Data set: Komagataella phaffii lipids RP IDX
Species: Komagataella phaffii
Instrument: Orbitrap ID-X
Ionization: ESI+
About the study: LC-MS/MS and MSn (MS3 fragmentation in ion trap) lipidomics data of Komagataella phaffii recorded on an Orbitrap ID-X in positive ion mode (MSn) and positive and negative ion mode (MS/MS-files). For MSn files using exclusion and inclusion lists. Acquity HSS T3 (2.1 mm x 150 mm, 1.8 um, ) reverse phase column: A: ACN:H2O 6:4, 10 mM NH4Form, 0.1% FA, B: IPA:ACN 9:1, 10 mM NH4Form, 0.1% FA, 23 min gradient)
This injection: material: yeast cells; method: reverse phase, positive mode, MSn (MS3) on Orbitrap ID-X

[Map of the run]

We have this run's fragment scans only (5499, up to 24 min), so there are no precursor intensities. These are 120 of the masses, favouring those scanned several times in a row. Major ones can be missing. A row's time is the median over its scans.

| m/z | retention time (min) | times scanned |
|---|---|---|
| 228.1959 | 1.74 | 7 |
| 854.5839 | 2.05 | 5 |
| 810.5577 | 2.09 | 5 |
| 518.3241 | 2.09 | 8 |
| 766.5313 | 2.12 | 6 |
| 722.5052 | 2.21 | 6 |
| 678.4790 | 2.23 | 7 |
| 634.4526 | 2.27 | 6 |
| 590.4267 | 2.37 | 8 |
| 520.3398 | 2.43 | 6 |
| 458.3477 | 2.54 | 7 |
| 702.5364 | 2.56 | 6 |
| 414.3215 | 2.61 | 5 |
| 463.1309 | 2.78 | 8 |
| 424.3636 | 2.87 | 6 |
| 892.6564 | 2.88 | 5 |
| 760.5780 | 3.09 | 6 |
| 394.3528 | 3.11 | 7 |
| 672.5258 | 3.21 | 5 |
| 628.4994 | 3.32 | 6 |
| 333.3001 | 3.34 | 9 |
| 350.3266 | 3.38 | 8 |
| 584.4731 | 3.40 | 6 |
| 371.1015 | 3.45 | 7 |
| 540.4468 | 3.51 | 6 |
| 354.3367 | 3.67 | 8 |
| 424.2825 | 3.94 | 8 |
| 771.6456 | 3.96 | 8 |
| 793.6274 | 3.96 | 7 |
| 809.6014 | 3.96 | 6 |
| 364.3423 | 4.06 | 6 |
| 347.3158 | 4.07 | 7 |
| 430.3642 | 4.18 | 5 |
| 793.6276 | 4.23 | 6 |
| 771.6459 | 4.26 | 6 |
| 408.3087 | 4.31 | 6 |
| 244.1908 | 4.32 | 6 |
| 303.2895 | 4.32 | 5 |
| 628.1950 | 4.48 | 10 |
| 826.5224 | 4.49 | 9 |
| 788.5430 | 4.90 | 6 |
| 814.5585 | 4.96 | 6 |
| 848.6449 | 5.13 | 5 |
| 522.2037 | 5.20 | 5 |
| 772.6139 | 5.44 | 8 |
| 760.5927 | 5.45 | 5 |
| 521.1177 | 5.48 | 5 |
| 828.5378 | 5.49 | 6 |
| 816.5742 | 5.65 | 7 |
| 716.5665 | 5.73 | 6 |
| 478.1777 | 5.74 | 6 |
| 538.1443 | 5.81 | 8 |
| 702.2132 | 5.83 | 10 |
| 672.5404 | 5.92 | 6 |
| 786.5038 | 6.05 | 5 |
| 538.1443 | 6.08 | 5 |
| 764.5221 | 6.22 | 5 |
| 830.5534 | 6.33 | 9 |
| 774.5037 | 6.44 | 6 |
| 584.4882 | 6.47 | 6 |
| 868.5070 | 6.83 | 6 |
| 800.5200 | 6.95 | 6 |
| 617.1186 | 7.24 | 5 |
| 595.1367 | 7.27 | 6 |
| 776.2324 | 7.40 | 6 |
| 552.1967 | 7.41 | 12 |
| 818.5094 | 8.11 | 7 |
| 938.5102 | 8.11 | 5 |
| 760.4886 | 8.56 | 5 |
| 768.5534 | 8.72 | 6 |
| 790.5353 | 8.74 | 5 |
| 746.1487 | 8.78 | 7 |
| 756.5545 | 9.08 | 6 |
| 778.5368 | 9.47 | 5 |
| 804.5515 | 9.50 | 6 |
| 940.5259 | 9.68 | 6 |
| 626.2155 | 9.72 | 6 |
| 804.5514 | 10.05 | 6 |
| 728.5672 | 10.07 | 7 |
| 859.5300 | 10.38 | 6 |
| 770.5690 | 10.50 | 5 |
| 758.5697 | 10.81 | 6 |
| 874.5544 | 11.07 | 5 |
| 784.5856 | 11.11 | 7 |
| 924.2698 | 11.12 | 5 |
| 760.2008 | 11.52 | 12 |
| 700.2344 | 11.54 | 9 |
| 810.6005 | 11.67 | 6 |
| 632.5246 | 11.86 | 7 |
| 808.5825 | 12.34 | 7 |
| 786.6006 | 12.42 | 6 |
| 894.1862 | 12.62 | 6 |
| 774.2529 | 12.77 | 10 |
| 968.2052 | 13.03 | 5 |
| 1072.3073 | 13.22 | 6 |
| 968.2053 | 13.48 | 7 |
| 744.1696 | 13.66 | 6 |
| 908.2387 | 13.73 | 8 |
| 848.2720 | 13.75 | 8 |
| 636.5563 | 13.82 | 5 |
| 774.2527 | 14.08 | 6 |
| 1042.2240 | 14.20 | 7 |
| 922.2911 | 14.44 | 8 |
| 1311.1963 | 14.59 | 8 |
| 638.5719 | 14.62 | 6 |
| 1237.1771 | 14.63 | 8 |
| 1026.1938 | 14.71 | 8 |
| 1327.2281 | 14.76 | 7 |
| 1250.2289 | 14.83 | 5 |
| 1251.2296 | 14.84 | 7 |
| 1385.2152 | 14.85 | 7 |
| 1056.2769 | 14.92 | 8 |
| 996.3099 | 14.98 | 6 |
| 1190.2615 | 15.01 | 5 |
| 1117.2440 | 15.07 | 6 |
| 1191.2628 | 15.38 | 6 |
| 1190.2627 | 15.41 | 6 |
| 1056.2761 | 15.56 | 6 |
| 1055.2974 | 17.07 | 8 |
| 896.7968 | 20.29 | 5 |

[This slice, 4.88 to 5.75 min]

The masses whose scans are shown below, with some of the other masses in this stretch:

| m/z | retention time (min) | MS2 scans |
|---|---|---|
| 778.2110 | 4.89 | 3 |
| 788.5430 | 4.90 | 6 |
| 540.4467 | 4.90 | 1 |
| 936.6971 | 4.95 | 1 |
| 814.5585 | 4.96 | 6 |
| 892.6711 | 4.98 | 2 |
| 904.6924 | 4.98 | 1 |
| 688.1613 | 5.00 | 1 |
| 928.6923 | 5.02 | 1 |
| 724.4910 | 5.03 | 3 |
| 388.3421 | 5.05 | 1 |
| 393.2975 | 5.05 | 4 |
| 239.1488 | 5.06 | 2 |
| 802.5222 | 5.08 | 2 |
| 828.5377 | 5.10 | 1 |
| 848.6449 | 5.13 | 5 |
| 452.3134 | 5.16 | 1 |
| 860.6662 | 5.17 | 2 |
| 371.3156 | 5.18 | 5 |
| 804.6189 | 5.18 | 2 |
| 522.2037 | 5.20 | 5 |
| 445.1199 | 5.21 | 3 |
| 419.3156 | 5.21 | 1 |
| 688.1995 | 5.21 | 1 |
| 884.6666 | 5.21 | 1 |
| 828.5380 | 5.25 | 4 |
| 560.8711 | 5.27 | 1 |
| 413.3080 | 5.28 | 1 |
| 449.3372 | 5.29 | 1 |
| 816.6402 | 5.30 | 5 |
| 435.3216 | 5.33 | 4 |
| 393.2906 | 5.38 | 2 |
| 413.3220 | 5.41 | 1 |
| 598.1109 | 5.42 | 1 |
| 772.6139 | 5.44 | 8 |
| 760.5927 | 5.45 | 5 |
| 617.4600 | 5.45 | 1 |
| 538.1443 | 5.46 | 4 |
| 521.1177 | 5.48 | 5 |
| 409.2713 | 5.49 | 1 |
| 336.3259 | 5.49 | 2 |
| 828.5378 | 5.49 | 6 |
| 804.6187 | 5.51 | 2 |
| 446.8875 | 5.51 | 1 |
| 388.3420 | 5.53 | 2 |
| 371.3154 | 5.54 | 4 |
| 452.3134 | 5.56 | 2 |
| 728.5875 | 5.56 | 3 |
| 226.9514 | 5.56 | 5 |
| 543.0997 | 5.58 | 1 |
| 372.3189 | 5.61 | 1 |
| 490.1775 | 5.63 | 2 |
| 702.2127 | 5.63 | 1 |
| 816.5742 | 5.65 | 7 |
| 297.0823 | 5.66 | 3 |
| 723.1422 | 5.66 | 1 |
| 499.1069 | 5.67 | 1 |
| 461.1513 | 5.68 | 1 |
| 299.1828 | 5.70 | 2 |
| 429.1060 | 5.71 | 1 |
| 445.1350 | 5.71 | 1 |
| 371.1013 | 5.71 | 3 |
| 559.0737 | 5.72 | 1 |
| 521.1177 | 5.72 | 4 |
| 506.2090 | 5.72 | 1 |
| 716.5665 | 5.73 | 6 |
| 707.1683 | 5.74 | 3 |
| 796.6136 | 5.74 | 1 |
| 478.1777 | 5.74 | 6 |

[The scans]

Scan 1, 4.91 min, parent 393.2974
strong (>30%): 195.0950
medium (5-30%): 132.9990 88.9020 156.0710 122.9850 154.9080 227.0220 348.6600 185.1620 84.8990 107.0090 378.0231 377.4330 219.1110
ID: Tentative composition C22H42NaO4+. Another ion of the same compound would help confirm this. Much of the strong signal is not assigned to this ion.

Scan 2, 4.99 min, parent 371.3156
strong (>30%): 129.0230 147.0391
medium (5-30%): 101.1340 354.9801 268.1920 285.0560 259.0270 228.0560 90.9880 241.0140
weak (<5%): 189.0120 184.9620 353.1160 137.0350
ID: Tentative composition C22H43O4+. Another ion of the same compound would help confirm this. Much of the strong signal is not assigned to this ion.

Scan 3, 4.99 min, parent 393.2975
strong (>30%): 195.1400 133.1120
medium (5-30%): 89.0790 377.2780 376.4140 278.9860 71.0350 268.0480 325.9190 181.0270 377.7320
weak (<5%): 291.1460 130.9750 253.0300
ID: Tentative composition C22H42NaO4+. Another ion of the same compound would help confirm this. Much of the strong signal is not assigned to this ion.

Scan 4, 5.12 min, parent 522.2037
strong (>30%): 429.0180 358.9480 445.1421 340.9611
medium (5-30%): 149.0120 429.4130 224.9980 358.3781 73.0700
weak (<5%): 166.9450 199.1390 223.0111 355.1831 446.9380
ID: Likely siloxane background ion. A better scan would help confirm this. Confidence 0.93.

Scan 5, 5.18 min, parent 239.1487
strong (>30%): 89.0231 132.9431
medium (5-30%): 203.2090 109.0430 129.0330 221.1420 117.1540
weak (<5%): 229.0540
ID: Tentative composition C10H23O6+. Confidence 0.52.
Assigned peaks: 89.0231 C3H5O3+

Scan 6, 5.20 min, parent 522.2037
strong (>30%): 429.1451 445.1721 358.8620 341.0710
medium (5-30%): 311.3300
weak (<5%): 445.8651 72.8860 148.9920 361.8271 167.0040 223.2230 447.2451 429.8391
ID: Likely siloxane background ion. A better scan would help confirm this. Confidence 0.93.

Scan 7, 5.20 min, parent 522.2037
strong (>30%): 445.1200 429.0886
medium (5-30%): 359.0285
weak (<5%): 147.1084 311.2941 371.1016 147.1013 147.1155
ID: Likely siloxane background ion. Confidence 0.95.

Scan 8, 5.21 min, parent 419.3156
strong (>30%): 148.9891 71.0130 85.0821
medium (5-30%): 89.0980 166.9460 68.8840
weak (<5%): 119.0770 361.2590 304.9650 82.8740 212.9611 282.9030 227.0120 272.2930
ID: Tentative composition C26H43O4+. Another ion of the same compound would help confirm this. Much of the strong signal is not assigned to this ion.

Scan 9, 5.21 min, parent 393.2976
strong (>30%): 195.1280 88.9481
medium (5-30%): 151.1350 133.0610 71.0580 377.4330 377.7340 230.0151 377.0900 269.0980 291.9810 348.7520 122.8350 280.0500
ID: Tentative composition C22H42NaO4+. Another ion of the same compound would help confirm this. Much of the strong signal is not assigned to this ion.

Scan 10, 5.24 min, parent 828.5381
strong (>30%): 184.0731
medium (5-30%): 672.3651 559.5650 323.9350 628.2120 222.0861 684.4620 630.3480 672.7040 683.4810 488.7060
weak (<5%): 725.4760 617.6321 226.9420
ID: Tentative composition C44H79NO11P+. Confidence 0.61. Class: Glycerophospholipids.
Assigned peaks: 184.0731 C5H15NO4P+
Possible structures for C44H78NO11P [M+H]+ (probability): CCCCCC=CCC1C(=CC2OC2CCCC(=O)OC(COC(=O)CCCCCCCCCCCCCCC)COP(=O)([O-])OCC[N+](C)(C)C)C(=O)CC1O (20%) | not listed (80%)

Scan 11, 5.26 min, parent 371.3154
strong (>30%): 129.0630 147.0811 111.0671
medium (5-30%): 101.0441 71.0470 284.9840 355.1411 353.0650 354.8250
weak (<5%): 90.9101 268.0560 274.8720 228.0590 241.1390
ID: Ion formula C22H43O4+; adduct and structure open. A better scan would help confirm this. Much of the strong signal is not assigned to this ion.

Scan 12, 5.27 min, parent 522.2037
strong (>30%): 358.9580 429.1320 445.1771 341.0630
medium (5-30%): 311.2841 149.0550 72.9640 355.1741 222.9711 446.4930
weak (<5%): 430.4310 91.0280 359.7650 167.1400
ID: Likely siloxane background ion. A better scan would help confirm this. Confidence 0.93.

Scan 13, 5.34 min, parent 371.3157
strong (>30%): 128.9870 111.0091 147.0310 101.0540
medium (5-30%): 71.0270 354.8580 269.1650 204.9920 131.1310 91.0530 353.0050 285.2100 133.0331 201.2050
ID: Ion formula C22H43O4+; adduct and structure open. A better scan would help confirm this. Much of the strong signal is not assigned to this ion.

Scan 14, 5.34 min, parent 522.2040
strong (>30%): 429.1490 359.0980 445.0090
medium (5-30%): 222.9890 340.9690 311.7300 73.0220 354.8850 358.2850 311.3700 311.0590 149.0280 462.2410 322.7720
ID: Likely siloxane background ion. A better scan would help confirm this. Confidence 0.93.

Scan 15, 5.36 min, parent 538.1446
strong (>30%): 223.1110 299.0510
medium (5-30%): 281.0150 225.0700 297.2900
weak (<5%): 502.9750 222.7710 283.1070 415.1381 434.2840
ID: Likely siloxane background ion. A better scan would help confirm this. Confidence 0.93.

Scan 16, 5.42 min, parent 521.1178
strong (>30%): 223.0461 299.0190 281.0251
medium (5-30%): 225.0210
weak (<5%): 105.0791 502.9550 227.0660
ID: Likely siloxane background ion. A better scan would help confirm this. Confidence 0.93.

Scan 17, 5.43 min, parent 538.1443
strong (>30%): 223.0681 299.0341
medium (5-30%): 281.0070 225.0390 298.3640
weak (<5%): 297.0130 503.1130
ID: Likely siloxane background ion. A better scan would help confirm this. Confidence 0.93.

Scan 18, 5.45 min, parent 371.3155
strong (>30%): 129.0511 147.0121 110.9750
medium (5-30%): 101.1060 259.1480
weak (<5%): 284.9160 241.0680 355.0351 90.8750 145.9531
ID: Ion formula C22H43O4+; adduct and structure open. A better scan would help confirm this. Much of the strong signal is not assigned to this ion.

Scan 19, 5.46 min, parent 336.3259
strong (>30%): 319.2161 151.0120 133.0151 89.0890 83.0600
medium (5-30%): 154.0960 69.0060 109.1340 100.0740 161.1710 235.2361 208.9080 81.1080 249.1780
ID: Fragments with one fitting formula: 83.0600 C4H7N2+. No confident formula. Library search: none.

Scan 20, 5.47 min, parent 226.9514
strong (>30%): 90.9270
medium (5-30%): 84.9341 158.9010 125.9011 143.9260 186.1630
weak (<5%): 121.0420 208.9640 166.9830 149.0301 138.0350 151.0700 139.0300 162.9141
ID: Likely salt cluster ion. Confidence 0.65.

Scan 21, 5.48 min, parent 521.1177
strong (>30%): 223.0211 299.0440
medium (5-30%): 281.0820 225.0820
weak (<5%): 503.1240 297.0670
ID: Likely siloxane background ion. A better scan would help confirm this. Confidence 0.93.

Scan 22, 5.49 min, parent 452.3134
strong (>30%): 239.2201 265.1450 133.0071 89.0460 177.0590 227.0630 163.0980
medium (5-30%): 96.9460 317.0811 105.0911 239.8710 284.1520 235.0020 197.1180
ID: Fragments with one fitting formula: 163.0980 C8H11N4+, 105.0911 C5H13O2+. No confident formula. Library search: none.

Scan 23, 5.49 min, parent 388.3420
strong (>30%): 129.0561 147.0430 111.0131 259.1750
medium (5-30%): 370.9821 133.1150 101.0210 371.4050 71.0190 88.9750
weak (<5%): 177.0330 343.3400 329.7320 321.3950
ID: Tentative composition C22H46NO4+. Another ion of the same compound would help confirm this.

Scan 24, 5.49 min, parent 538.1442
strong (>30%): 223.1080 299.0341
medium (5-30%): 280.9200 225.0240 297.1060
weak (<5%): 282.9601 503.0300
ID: Likely siloxane background ion. A better scan would help confirm this. Confidence 0.93.

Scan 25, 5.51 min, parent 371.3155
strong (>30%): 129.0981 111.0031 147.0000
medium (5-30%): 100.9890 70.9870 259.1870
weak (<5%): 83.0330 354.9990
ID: Ion formula C22H43O4+; adduct and structure open. A better scan would help confirm this. Much of the strong signal is not assigned to this ion.

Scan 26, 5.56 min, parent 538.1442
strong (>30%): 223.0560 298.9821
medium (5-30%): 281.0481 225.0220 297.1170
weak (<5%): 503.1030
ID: Likely siloxane background ion. A better scan would help confirm this. Confidence 0.93.

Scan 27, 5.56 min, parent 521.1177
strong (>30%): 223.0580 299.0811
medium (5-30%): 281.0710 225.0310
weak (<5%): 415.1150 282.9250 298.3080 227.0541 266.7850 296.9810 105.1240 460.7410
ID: Likely siloxane background ion. A better scan would help confirm this. Confidence 0.93.

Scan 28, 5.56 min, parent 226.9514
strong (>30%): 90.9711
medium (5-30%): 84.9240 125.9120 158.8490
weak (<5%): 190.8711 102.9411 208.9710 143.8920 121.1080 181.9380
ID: Likely salt cluster ion. Confidence 0.65.

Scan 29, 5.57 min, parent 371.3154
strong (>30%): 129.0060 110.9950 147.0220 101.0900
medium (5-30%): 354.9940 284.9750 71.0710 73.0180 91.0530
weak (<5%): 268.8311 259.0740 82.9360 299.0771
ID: Ion formula C22H43O4+; adduct and structure open. A better scan would help confirm this. Much of the strong signal is not assigned to this ion.

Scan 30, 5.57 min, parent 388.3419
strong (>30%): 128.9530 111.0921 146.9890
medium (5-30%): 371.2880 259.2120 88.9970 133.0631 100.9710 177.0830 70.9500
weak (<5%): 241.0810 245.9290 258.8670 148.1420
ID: Ion formula C22H46NO4+; adduct and structure open. Another ion of the same compound would help confirm this. Much of the strong signal is not assigned to this ion.

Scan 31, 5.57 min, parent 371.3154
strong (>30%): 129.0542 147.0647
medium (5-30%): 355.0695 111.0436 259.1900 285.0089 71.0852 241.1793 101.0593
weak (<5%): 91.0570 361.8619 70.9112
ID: Ion C22H43O4+, likely [M+H]+ of C22H42O4; structure open. Confidence 0.96. Class: Fatty Acyls.
Assigned peaks: 71.0852 C5H11+ | 101.0593 C5H9O2+ | 111.0436 C6H7O2+ | 129.0542 C6H9O3+ | 147.0647 C6H11O4+ | 241.1793 C14H25O3+ loss of C8H18O | 259.1900 C14H27O4+ loss of C8H16

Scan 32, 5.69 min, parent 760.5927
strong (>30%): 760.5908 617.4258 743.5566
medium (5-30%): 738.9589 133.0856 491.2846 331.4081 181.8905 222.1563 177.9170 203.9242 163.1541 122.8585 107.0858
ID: Fragments with one fitting formula: 133.0856 C6H13O3+, 107.0858 C8H11+. Possible markers: 133.0856 (polyethylene glycol unit). No confident formula. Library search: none.

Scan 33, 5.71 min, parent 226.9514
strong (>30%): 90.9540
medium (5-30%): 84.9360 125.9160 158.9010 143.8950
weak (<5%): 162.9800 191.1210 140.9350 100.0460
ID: Likely salt cluster ion. Confidence 0.65.

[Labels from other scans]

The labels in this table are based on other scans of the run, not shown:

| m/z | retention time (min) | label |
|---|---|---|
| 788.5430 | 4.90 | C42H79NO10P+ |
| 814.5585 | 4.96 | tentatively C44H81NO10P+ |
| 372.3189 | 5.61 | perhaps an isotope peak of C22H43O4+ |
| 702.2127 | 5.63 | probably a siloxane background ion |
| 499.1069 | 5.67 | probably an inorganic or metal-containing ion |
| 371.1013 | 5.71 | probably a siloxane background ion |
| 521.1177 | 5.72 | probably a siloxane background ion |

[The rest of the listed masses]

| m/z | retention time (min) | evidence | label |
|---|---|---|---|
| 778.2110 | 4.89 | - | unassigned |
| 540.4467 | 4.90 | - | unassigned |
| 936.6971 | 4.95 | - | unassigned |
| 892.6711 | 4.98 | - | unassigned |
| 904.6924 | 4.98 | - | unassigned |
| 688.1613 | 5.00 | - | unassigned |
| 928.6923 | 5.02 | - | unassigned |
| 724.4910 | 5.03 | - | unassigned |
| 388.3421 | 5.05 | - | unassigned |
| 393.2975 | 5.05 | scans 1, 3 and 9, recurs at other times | tentatively C22H42NaO4+ (the spectrum may be mixed) (perhaps background, or a peak's tail) |
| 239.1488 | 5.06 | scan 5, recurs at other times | tentatively C10H23O6+ (perhaps background, or a peak's tail) |
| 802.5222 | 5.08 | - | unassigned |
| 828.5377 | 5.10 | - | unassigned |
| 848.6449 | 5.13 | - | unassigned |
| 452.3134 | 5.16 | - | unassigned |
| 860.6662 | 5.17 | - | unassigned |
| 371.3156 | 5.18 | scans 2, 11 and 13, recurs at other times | tentatively C22H43O4+ (the spectrum may be mixed) (perhaps background, or a peak's tail) |
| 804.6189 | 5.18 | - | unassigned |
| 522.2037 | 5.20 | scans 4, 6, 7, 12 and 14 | probably a siloxane background ion |
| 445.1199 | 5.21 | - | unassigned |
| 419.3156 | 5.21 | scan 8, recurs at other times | tentatively C26H43O4+ (the spectrum may be mixed) (perhaps background, or a peak's tail) |
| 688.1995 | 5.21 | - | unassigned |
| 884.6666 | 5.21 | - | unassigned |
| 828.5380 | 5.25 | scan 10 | tentatively C44H79NO11P+ |
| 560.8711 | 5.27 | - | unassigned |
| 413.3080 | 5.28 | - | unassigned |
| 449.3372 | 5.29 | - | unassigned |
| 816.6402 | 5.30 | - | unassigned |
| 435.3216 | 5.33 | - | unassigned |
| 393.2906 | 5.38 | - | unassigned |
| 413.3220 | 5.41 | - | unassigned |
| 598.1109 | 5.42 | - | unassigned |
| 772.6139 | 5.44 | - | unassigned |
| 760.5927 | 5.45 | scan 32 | unassigned |
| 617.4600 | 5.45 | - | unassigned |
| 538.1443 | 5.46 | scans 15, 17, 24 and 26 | probably a siloxane background ion |
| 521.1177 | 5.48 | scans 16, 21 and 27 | probably a siloxane background ion |
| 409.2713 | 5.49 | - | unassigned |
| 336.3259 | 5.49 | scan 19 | unassigned |
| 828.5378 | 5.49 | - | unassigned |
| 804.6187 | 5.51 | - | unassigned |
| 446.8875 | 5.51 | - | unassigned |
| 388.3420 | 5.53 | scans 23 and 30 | tentatively C22H46NO4+ |
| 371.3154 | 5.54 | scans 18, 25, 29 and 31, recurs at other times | probably C22H42O4 [M+H]+ (perhaps background, or a peak's tail) |
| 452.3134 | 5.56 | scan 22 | unassigned |
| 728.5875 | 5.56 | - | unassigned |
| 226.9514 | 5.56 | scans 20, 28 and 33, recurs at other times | probably a salt cluster ion (perhaps background, or a peak's tail) |
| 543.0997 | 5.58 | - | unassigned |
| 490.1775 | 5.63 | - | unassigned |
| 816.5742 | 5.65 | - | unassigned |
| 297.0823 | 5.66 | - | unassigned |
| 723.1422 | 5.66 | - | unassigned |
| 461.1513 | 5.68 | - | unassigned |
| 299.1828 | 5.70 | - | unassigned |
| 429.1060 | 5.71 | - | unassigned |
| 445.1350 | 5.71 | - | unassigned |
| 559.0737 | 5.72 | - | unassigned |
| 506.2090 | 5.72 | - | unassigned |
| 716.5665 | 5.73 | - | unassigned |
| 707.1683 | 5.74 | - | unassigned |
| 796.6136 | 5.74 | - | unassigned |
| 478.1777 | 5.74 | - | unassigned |